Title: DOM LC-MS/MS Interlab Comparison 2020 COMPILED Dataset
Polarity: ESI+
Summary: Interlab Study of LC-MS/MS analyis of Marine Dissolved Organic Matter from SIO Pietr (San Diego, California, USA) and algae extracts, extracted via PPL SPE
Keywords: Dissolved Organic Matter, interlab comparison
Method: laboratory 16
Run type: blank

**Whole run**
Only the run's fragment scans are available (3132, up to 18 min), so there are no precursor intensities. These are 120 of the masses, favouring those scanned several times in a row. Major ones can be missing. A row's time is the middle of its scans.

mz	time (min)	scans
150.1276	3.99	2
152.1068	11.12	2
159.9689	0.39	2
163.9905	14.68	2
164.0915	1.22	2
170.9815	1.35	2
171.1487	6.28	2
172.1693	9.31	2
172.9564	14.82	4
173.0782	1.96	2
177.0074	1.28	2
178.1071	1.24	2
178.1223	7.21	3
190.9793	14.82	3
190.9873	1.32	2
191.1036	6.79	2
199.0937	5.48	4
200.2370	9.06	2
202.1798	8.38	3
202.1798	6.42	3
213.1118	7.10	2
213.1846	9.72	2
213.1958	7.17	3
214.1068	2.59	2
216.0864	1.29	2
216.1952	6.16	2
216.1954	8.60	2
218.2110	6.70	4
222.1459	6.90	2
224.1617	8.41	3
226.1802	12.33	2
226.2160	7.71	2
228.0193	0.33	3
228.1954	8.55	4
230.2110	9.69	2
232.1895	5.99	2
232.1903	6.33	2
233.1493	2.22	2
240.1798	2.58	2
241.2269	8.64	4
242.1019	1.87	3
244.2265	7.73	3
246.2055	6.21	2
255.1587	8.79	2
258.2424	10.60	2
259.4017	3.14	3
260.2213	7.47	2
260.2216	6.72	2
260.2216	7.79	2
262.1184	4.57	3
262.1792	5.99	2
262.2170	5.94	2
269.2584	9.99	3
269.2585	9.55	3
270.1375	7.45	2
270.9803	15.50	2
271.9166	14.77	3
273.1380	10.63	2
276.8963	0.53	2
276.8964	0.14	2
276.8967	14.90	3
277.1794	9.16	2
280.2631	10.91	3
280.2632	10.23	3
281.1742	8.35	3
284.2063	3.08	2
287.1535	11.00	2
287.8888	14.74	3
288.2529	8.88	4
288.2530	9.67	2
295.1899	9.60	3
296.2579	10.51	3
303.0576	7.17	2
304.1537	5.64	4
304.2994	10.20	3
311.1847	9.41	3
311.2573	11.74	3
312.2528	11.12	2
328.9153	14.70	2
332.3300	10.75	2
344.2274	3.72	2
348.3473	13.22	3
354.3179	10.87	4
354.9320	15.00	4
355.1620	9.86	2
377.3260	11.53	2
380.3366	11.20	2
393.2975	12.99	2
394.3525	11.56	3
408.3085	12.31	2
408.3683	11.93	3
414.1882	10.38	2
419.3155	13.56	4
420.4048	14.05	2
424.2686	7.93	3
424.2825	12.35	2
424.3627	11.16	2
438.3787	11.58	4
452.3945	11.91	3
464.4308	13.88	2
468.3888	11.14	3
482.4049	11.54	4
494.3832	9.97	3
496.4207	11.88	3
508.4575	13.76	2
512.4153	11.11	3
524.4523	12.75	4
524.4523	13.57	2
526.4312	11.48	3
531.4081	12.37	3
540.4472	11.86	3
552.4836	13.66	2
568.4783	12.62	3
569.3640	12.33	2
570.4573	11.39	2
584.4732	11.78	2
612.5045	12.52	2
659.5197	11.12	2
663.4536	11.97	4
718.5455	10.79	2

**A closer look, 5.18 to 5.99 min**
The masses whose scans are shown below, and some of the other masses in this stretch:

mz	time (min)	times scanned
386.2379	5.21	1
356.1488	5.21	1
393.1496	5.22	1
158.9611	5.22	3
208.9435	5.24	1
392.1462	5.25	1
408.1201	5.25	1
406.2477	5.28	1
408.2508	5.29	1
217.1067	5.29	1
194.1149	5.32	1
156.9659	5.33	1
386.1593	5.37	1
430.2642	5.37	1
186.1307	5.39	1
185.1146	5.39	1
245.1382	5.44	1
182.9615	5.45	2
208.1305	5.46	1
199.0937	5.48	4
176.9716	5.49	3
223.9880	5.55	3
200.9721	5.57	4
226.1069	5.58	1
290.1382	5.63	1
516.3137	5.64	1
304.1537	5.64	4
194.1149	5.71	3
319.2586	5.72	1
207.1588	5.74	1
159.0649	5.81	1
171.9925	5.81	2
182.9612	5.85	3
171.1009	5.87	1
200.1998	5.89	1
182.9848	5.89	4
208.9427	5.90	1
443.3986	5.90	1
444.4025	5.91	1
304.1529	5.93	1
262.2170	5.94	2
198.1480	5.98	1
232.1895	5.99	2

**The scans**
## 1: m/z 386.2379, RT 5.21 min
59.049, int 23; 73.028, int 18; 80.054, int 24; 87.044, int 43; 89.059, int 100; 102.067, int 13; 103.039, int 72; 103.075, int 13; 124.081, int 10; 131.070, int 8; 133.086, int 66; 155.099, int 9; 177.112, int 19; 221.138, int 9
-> Likely formula C16H32O9 ([M+NH4]+, ion C16H36NO9+). Estimated probability 0.79.
Annotated peaks: 221.138 = C10H21O5+ (loss of C6H15NO4) | 177.112 = C8H17O4+ | 133.086 = C6H13O3+ | 131.070 = C6H11O3+ | 103.075 = C5H11O2+ | 103.039 = C4H7O3+ | 89.059 = C4H9O2+ | 87.044 = C4H7O2+ | 73.028 = C3H5O2+ | 59.049 = C3H7O+

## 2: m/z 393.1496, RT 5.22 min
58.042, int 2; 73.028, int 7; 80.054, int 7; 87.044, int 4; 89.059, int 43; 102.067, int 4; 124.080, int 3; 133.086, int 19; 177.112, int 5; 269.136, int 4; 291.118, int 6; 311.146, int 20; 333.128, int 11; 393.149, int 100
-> Likely Diacetylmorphine (Heroin), CC(=O)Oc1ccc2c3c1OC1C(OC(C)=O)C=CC4C(C2)N(C)CCC341 (C21H23NO5, [M+Na]+). What was isolated is the M+1 isotope of that ion. Estimated probability 0.71.

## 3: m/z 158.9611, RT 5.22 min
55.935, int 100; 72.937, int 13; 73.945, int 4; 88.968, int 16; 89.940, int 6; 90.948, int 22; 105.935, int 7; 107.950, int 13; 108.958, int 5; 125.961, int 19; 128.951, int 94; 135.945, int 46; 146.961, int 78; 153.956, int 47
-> Likely inorganic or metal-containing ion. Estimated probability 0.80.

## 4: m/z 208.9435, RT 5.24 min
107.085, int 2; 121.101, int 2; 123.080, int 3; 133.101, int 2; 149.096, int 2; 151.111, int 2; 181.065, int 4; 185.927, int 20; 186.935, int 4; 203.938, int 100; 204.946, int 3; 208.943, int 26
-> Likely inorganic or metal-containing ion. Estimated probability 0.80.

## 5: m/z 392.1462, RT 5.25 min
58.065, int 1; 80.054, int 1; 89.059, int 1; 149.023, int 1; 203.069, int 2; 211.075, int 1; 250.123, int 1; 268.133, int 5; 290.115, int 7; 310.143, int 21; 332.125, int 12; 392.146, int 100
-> Likely Diacetylmorphine (Heroin), CC(=O)Oc1ccc2c3c1OC1C(OC(C)=O)C=CC4C(C2)N(C)CCC341 (C21H23NO5, [M+Na]+). Estimated probability 0.81. Likely class: Morphinans.
Annotated peaks: 392.146 = C21H23NNaO5+ precursor | 332.125 = C19H19NNaO3+ (loss of C2H4O2) | 310.143 = C19H20NO3+ (loss of C2H3NaO2) | 290.115 = C17H17NNaO2+ (loss of C4H6O3) | 268.133 = C17H18NO2+ (loss of C4H5NaO3) | 211.075 = C14H11O2+ (loss of C7H12NNaO3) | 203.069 = C12H11O3+ (loss of C9H12NNaO2) | 149.023 = C8H5O3+
Chance of each structure for C21H23NO5 [M+Na]+: Diacetylmorphine (Heroin), CC(=O)Oc1ccc2c3c1OC1C(OC(C)=O)C=CC4C(C2)N(C)CCC341 0.81 | CC(=O)OC12CCC(=O)C3Oc4c(C)ccc5c4C31CCN(C(C)=O)C2C5 0.06 | COc1ccc2c3c1OC1C(OC(C)=O)=CCC4C(C2)N(C(C)=O)CCC314 0.03 | not listed 0.10

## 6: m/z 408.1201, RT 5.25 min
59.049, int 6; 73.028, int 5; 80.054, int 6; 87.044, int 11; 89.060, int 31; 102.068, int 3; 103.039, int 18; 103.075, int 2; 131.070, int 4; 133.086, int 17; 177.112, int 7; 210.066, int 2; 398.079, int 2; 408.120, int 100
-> Comes out with scan 5, and together they fit one molecule, C21H23NO5, as [M+Na]+ there and [M+K]+ here. Without that clue: Candidate ion formulas, none certain: C19H23NO7P+, score 0.30; C20H23ClNO6+, score 0.09.

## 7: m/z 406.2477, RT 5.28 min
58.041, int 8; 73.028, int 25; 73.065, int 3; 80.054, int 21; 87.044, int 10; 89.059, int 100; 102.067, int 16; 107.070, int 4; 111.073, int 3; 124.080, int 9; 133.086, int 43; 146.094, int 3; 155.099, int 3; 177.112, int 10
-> Not annotated.

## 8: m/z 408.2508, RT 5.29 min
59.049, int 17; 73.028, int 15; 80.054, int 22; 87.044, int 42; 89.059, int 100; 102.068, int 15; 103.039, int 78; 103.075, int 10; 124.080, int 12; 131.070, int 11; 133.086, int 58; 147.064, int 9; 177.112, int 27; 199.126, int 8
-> Candidate ion formulas, none certain: C19H39NO6P+, score 0.18.

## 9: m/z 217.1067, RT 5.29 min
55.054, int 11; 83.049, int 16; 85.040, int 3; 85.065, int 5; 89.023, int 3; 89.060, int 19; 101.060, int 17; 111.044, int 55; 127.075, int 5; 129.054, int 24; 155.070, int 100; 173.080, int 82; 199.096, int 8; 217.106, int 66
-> [M+H]+ of C10H16O5; a weak lead is Lactone G (AA-DEG), O=C1CCCCC(=O)OCCOCCO1 or something close to it. Estimated probability 0.62.
Annotated peaks: 217.106 = C10H17O5+ precursor | 199.096 = C10H15O4+ (loss of H2O) | 173.080 = C8H13O4+ (loss of C2H4O) | 155.070 = C8H11O3+ (loss of C2H6O2) | 129.054 = C6H9O3+ (loss of C4H8O2) | 127.075 = C7H11O2+ (loss of C3H6O3) | 111.044 = C6H7O2+ (loss of C4H10O3) | 101.060 = C5H9O2+ (loss of C5H8O3) | 89.060 = C4H9O2+ (loss of C6H8O3) | 85.065 = C5H9O+ (loss of C5H8O4) | 83.049 = C5H7O+ (loss of C5H10O4) | 55.054 = C4H7+ (loss of C6H10O5)
Chance of each structure for C10H16O5 [M+H]+: Lactone G (AA-DEG), O=C1CCCCC(=O)OCCOCCO1 0.41 | not listed 0.59

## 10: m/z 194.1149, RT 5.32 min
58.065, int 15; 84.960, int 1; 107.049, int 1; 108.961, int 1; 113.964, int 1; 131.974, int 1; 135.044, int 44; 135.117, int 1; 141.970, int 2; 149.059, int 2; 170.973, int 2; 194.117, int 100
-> Likely formula C11H15NO2 ([M+H]+, ion C11H16NO2+). Estimated probability 0.86.
Annotated peaks: 194.117 = C11H16NO2+ precursor | 135.044 = C8H7O2+ (loss of C3H9N) | 58.065 = C3H8N+ (loss of C8H8O2)
Chance of each structure for C11H15NO2 [M+H]+: Butyl 4-aminobenzoate, CCCCOC(=O)c1ccc(N)cc1 0.26 | not listed 0.74

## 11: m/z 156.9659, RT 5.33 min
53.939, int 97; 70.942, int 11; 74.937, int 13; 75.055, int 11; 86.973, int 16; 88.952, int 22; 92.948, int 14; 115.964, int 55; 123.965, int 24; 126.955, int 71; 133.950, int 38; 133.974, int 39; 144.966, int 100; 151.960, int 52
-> Likely inorganic or metal-containing ion. Estimated probability 0.80.

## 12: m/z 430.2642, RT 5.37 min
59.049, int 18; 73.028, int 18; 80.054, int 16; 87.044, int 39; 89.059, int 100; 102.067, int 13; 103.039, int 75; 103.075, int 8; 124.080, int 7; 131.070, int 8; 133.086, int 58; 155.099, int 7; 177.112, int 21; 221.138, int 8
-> Likely formula C18H36O10 ([M+NH4]+, ion C18H40NO10+). Estimated probability 0.85.
Annotated peaks: 221.138 = C10H21O5+ | 177.112 = C8H17O4+ | 133.086 = C6H13O3+ | 131.070 = C6H11O3+ | 103.075 = C5H11O2+ | 103.039 = C4H7O3+ | 89.059 = C4H9O2+ | 87.044 = C4H7O2+ | 73.028 = C3H5O2+ | 59.049 = C3H7O+
Chance of each structure for C18H36O10 [M+NH4]+: CCOC(=O)COCCOCCOCCOCCOCCOCCOCCO 0.06 | COC(=O)CCOCCOCCOCCOCCOCCOCCOCCO 0.06 | not listed 0.88

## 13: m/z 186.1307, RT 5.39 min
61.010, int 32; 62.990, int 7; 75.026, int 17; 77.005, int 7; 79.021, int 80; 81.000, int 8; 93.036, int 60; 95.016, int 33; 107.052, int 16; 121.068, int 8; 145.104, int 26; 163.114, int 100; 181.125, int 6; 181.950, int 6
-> No annotation.

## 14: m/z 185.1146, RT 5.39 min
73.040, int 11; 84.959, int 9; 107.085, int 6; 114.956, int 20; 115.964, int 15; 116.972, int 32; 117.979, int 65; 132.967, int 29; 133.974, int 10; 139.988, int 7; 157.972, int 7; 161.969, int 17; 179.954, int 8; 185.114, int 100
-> Likely inorganic or metal-containing ion. A better scan would help confirm this. Estimated probability 0.78.

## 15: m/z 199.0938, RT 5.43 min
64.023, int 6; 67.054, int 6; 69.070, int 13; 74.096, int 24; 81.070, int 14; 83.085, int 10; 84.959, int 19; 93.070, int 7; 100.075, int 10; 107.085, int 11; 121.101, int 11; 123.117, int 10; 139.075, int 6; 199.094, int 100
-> Ion formula probably C8H16NaO4+.

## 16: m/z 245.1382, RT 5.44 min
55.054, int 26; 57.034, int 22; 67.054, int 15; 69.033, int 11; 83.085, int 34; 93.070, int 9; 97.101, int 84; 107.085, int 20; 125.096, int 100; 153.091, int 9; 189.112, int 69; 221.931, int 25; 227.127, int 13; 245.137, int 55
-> Ion formula C12H21O5+; adduct and structure open. Estimated probability 1.00.
Annotated peaks: 245.137 = C12H21O5+ precursor | 227.127 = C12H19O4+ (loss of H2O) | 189.112 = C9H17O4+ (loss of C3H4O) | 153.091 = C9H13O2+ (loss of C3H8O3) | 125.096 = C8H13O+ (loss of C4H8O4) | 107.085 = C8H11+ (loss of C4H10O5) | 97.101 = C7H13+ (loss of C5H8O5) | 93.070 = C7H9+ (loss of C5H12O5) | 83.085 = C6H11+ (loss of C6H10O5) | 69.033 = C4H5O+ (loss of C8H16O4) | 67.054 = C5H7+ (loss of C7H14O5) | 57.034 = C3H5O+ (loss of C9H16O4) | 55.054 = C4H7+ (loss of C8H14O5)

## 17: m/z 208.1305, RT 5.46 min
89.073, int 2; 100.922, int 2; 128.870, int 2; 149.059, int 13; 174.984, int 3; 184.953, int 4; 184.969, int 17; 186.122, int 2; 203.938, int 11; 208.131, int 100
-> Ion formula C10H19NNaO2+; adduct and structure open. Another ion of the same compound would help confirm this.

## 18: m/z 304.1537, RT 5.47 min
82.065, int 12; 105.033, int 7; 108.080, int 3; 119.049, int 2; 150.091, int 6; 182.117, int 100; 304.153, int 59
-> Cocaine, C17H21NO4, [M+H]+, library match (level 2). SMILES C(=O)(OC1CC2CCC(C1C(=O)OC)N2C)c1ccccc1 Isomers are not excluded. (Benzene and substituted derivatives).
Annotated peaks: 304.153 = C17H22NO4+ precursor | 182.117 = C10H16NO2+ (piece *C1CC2CCC(C1C(=O)OC)N2C) | 150.091 = C9H12NO+ (loss of C8H10O3) | 119.049 = C8H7O+ (loss of C9H15NO3) | 108.080 = C7H10N+ (loss of C10H12O4) | 105.033 = C7H5O+ benzoyl | 82.065 = C5H8N+

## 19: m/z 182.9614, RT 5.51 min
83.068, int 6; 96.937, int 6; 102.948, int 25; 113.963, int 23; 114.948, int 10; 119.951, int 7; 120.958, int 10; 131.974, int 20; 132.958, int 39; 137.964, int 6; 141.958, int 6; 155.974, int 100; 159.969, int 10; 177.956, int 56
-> Likely inorganic or metal-containing ion. Estimated probability 0.80.

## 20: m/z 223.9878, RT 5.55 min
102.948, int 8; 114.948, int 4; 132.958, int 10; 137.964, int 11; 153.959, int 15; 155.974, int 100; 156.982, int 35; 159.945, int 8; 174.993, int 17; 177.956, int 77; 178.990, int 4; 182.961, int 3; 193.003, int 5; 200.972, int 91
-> Likely inorganic or metal-containing ion. Estimated probability 0.80.

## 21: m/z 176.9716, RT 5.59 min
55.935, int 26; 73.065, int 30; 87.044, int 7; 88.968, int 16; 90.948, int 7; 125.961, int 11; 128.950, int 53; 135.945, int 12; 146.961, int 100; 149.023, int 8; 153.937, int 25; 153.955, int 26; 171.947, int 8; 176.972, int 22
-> Likely inorganic or metal-containing ion. Estimated probability 0.80.

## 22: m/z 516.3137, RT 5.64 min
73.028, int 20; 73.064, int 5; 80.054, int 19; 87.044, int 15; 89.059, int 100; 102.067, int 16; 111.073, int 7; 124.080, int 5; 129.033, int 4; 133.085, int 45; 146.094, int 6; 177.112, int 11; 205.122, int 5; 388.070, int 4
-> Candidate ion formulas, none certain: C26H46NO9+, score 0.12.

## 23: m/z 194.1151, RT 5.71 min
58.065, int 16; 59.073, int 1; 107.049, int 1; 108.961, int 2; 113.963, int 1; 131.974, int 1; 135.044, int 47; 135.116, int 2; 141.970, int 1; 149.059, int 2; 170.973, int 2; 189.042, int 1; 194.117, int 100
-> Likely formula C11H15NO2 ([M+H]+, ion C11H16NO2+). Estimated probability 0.86.
Annotated peaks: 194.117 = C11H16NO2+ precursor | 135.044 = C8H7O2+ (loss of C3H9N) | 58.065 = C3H8N+ (loss of C8H8O2)
Chance of each structure for C11H15NO2 [M+H]+: Butyl 4-aminobenzoate, CCCCOC(=O)c1ccc(N)cc1 0.26 | not listed 0.74

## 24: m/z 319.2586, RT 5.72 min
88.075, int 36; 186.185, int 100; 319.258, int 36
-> Ion formula probably C16H35N2O4+. Estimated probability 0.53. Likely class: Carboxylic acids and derivatives.
Annotated peaks: 319.258 = C16H35N2O4+ precursor | 186.185 = C11H24NO+ (loss of C5H11NO3) | 88.075 = C4H10NO+

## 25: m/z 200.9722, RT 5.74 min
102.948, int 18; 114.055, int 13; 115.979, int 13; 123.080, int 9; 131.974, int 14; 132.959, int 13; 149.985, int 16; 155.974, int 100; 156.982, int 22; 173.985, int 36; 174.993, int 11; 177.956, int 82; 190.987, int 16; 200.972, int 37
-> Likely inorganic or metal-containing ion. Estimated probability 0.80.

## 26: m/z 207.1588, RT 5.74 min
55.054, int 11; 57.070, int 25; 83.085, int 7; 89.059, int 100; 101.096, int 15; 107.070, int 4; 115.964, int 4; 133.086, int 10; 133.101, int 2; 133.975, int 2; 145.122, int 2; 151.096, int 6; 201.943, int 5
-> Likely Triethylene glycol monobutyl ether, CCCCOCCOCCOCCO (C10H22O4, [M+H]+). Estimated probability 0.85. Likely class: Organooxygen compounds.
Annotated peaks: 151.096 = C6H15O4+ (piece *OCCOCCOCCO) | 133.086 = C6H13O3+ (piece *CCOCCOCCO) | 107.070 = C4H11O3+ (piece *OCCOCCO) | 101.096 = C6H13O+ (piece *CCOCCCC) | 89.059 = C4H9O2+ (piece *CCOCCO) | 83.085 = C6H11+ | 57.070 = C4H9+ (piece *CCCC) | 55.054 = C4H7+
Chance of each structure for C10H22O4 [M+H]+: Triethylene glycol monobutyl ether, CCCCOCCOCCOCCO 0.85 | not listed 0.15

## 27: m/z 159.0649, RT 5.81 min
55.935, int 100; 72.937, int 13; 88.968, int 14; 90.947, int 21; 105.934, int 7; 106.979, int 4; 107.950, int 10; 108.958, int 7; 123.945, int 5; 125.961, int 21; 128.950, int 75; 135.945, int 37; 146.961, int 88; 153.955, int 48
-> Likely inorganic or metal-containing ion. Estimated probability 0.80.

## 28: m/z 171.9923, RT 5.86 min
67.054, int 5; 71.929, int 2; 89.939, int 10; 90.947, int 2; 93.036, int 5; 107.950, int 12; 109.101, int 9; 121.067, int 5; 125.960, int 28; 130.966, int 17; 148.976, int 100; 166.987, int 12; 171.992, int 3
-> Likely inorganic or metal-containing ion. Estimated probability 0.80.

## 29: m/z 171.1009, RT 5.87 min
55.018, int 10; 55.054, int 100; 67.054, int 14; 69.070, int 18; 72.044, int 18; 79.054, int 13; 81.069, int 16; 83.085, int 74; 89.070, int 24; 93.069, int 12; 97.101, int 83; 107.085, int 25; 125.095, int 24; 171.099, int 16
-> Ion formula C9H15O3+; adduct and structure open. Estimated probability 1.00. Likely class: Lactones.
Annotated peaks: 125.095 = C8H13O+ (loss of CH2O2) | 107.085 = C8H11+ (loss of CH2O2 + H2O) | 97.101 = C7H13+ (loss of C2H2O3) | 93.069 = C7H9+ (loss of C2H6O3) | 83.085 = C6H11+ (loss of C3H4O3) | 81.069 = C6H9+ (loss of C3H6O3) | 79.054 = C6H7+ (loss of C3H8O3) | 69.070 = C5H9+ (loss of C4H6O3) | 67.054 = C5H7+ (loss of C4H8O3) | 55.054 = C4H7+ (loss of C5H8O3) | 55.018 = C3H3O+ (loss of C6H12O2)

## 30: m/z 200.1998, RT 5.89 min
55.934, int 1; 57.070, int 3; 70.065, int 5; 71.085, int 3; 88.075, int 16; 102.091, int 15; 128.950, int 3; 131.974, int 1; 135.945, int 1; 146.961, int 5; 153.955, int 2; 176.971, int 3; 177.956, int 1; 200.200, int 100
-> Likely formula C12H25NO ([M+H]+, ion C12H26NO+). Estimated probability 0.90.
Annotated peaks: 200.200 = C12H26NO+ precursor | 102.091 = C5H12NO+ (loss of C7H14) | 88.075 = C4H10NO+ (loss of C8H16) | 71.085 = C5H11+ (loss of C7H15NO) | 70.065 = C4H8N+ (loss of C8H18O) | 57.070 = C4H9+ (loss of C8H17NO)
Chance of each structure for C12H25NO [M+H]+: Dodecanamide, CCCCCCCCCCCC(N)=O 0.45 | N,N-Dimethyldecanamide, CCCCCCCCCC(=O)N(C)C 0.03 | not listed 0.52

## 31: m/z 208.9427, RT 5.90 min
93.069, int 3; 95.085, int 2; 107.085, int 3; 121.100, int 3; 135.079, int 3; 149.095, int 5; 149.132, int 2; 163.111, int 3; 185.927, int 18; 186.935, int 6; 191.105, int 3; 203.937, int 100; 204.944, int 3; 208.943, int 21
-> Likely inorganic or metal-containing ion. Estimated probability 0.80.

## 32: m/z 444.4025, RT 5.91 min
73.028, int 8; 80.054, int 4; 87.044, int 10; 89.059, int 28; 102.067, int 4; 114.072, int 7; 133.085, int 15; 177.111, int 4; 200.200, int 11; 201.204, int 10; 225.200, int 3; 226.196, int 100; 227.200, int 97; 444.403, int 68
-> No confident match or formula.

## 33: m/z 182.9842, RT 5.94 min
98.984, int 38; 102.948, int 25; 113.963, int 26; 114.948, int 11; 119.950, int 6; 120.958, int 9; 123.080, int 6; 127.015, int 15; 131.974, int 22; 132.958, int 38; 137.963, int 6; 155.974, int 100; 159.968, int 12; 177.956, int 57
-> Likely inorganic or metal-containing ion. Estimated probability 0.80.

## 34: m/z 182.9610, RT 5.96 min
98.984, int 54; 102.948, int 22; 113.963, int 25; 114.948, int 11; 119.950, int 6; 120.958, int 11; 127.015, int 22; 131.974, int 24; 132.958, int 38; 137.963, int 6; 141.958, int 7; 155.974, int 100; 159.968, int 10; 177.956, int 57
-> Likely inorganic or metal-containing ion. Estimated probability 0.80.

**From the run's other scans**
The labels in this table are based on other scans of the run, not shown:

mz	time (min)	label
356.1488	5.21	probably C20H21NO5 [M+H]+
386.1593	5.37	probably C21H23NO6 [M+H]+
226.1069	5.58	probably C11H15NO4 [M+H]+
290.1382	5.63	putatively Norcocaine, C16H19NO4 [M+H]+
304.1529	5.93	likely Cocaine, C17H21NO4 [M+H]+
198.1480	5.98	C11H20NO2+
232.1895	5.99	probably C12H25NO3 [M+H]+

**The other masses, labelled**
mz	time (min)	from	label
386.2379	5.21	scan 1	probably C16H32O9 [M+NH4]+
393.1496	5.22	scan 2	perhaps an isotope peak of C21H23NNaO5+
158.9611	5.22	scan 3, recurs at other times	probably an inorganic or metal-containing ion (perhaps background, or a peak's tail)
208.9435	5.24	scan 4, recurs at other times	probably an inorganic or metal-containing ion (perhaps background, or a peak's tail)
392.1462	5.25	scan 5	likely Diacetylmorphine (Heroin), C21H23NO5 [M+Na]+
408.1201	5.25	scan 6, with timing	probably [M+K]+ of the molecule that gives 392.1462 (likely Diacetylmorphine (Heroin))
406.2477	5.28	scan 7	unlabelled
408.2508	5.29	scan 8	unlabelled
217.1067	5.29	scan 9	tentatively Lactone G (AA-DEG) or an isomer, C10H16O5 [M+H]+, usually a lab contaminant
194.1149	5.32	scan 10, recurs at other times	probably C11H15NO2 [M+H]+ (perhaps background, or a peak's tail)
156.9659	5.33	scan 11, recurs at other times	probably an inorganic or metal-containing ion (perhaps background, or a peak's tail)
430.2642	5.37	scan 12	probably C18H36O10 [M+NH4]+
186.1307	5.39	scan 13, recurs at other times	unlabelled (perhaps background, or a peak's tail)
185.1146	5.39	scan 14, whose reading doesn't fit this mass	unlabelled
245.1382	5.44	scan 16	C12H21O5+
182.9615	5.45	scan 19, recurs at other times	probably an inorganic or metal-containing ion (perhaps background, or a peak's tail)
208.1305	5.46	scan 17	probably C10H19NNaO2+
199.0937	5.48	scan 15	tentatively C8H16NaO4+
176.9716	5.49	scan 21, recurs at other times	probably an inorganic or metal-containing ion (perhaps background, or a peak's tail)
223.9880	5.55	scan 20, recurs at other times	probably an inorganic or metal-containing ion (perhaps background, or a peak's tail)
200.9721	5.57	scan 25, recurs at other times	probably an inorganic or metal-containing ion (perhaps background, or a peak's tail)
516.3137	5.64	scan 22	unlabelled
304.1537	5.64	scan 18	putatively Cocaine, C17H21NO4 [M+H]+
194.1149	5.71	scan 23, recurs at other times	probably C11H15NO2 [M+H]+ (perhaps background, or a peak's tail)
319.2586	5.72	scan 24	tentatively C16H35N2O4+
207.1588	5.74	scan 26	likely Triethylene glycol monobutyl ether, C10H22O4 [M+H]+, usually a lab contaminant
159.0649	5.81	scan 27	probably an inorganic or metal-containing ion
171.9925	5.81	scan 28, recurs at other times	probably an inorganic or metal-containing ion (perhaps background, or a peak's tail)
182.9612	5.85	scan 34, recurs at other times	probably an inorganic or metal-containing ion (perhaps background, or a peak's tail)
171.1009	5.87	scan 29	C9H15O3+
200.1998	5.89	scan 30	probably C12H25NO [M+H]+
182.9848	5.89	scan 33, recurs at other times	probably an inorganic or metal-containing ion (perhaps background, or a peak's tail)
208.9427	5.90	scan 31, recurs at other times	probably an inorganic or metal-containing ion (perhaps background, or a peak's tail)
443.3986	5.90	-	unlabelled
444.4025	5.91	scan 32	unlabelled
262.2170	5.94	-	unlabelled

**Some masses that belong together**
- At 5.25 min, 2 masses probably come from one molecule, likely Diacetylmorphine (Heroin) (C21H23NO5): 392.1462 [M+Na]+ and 408.1201 [M+K]+.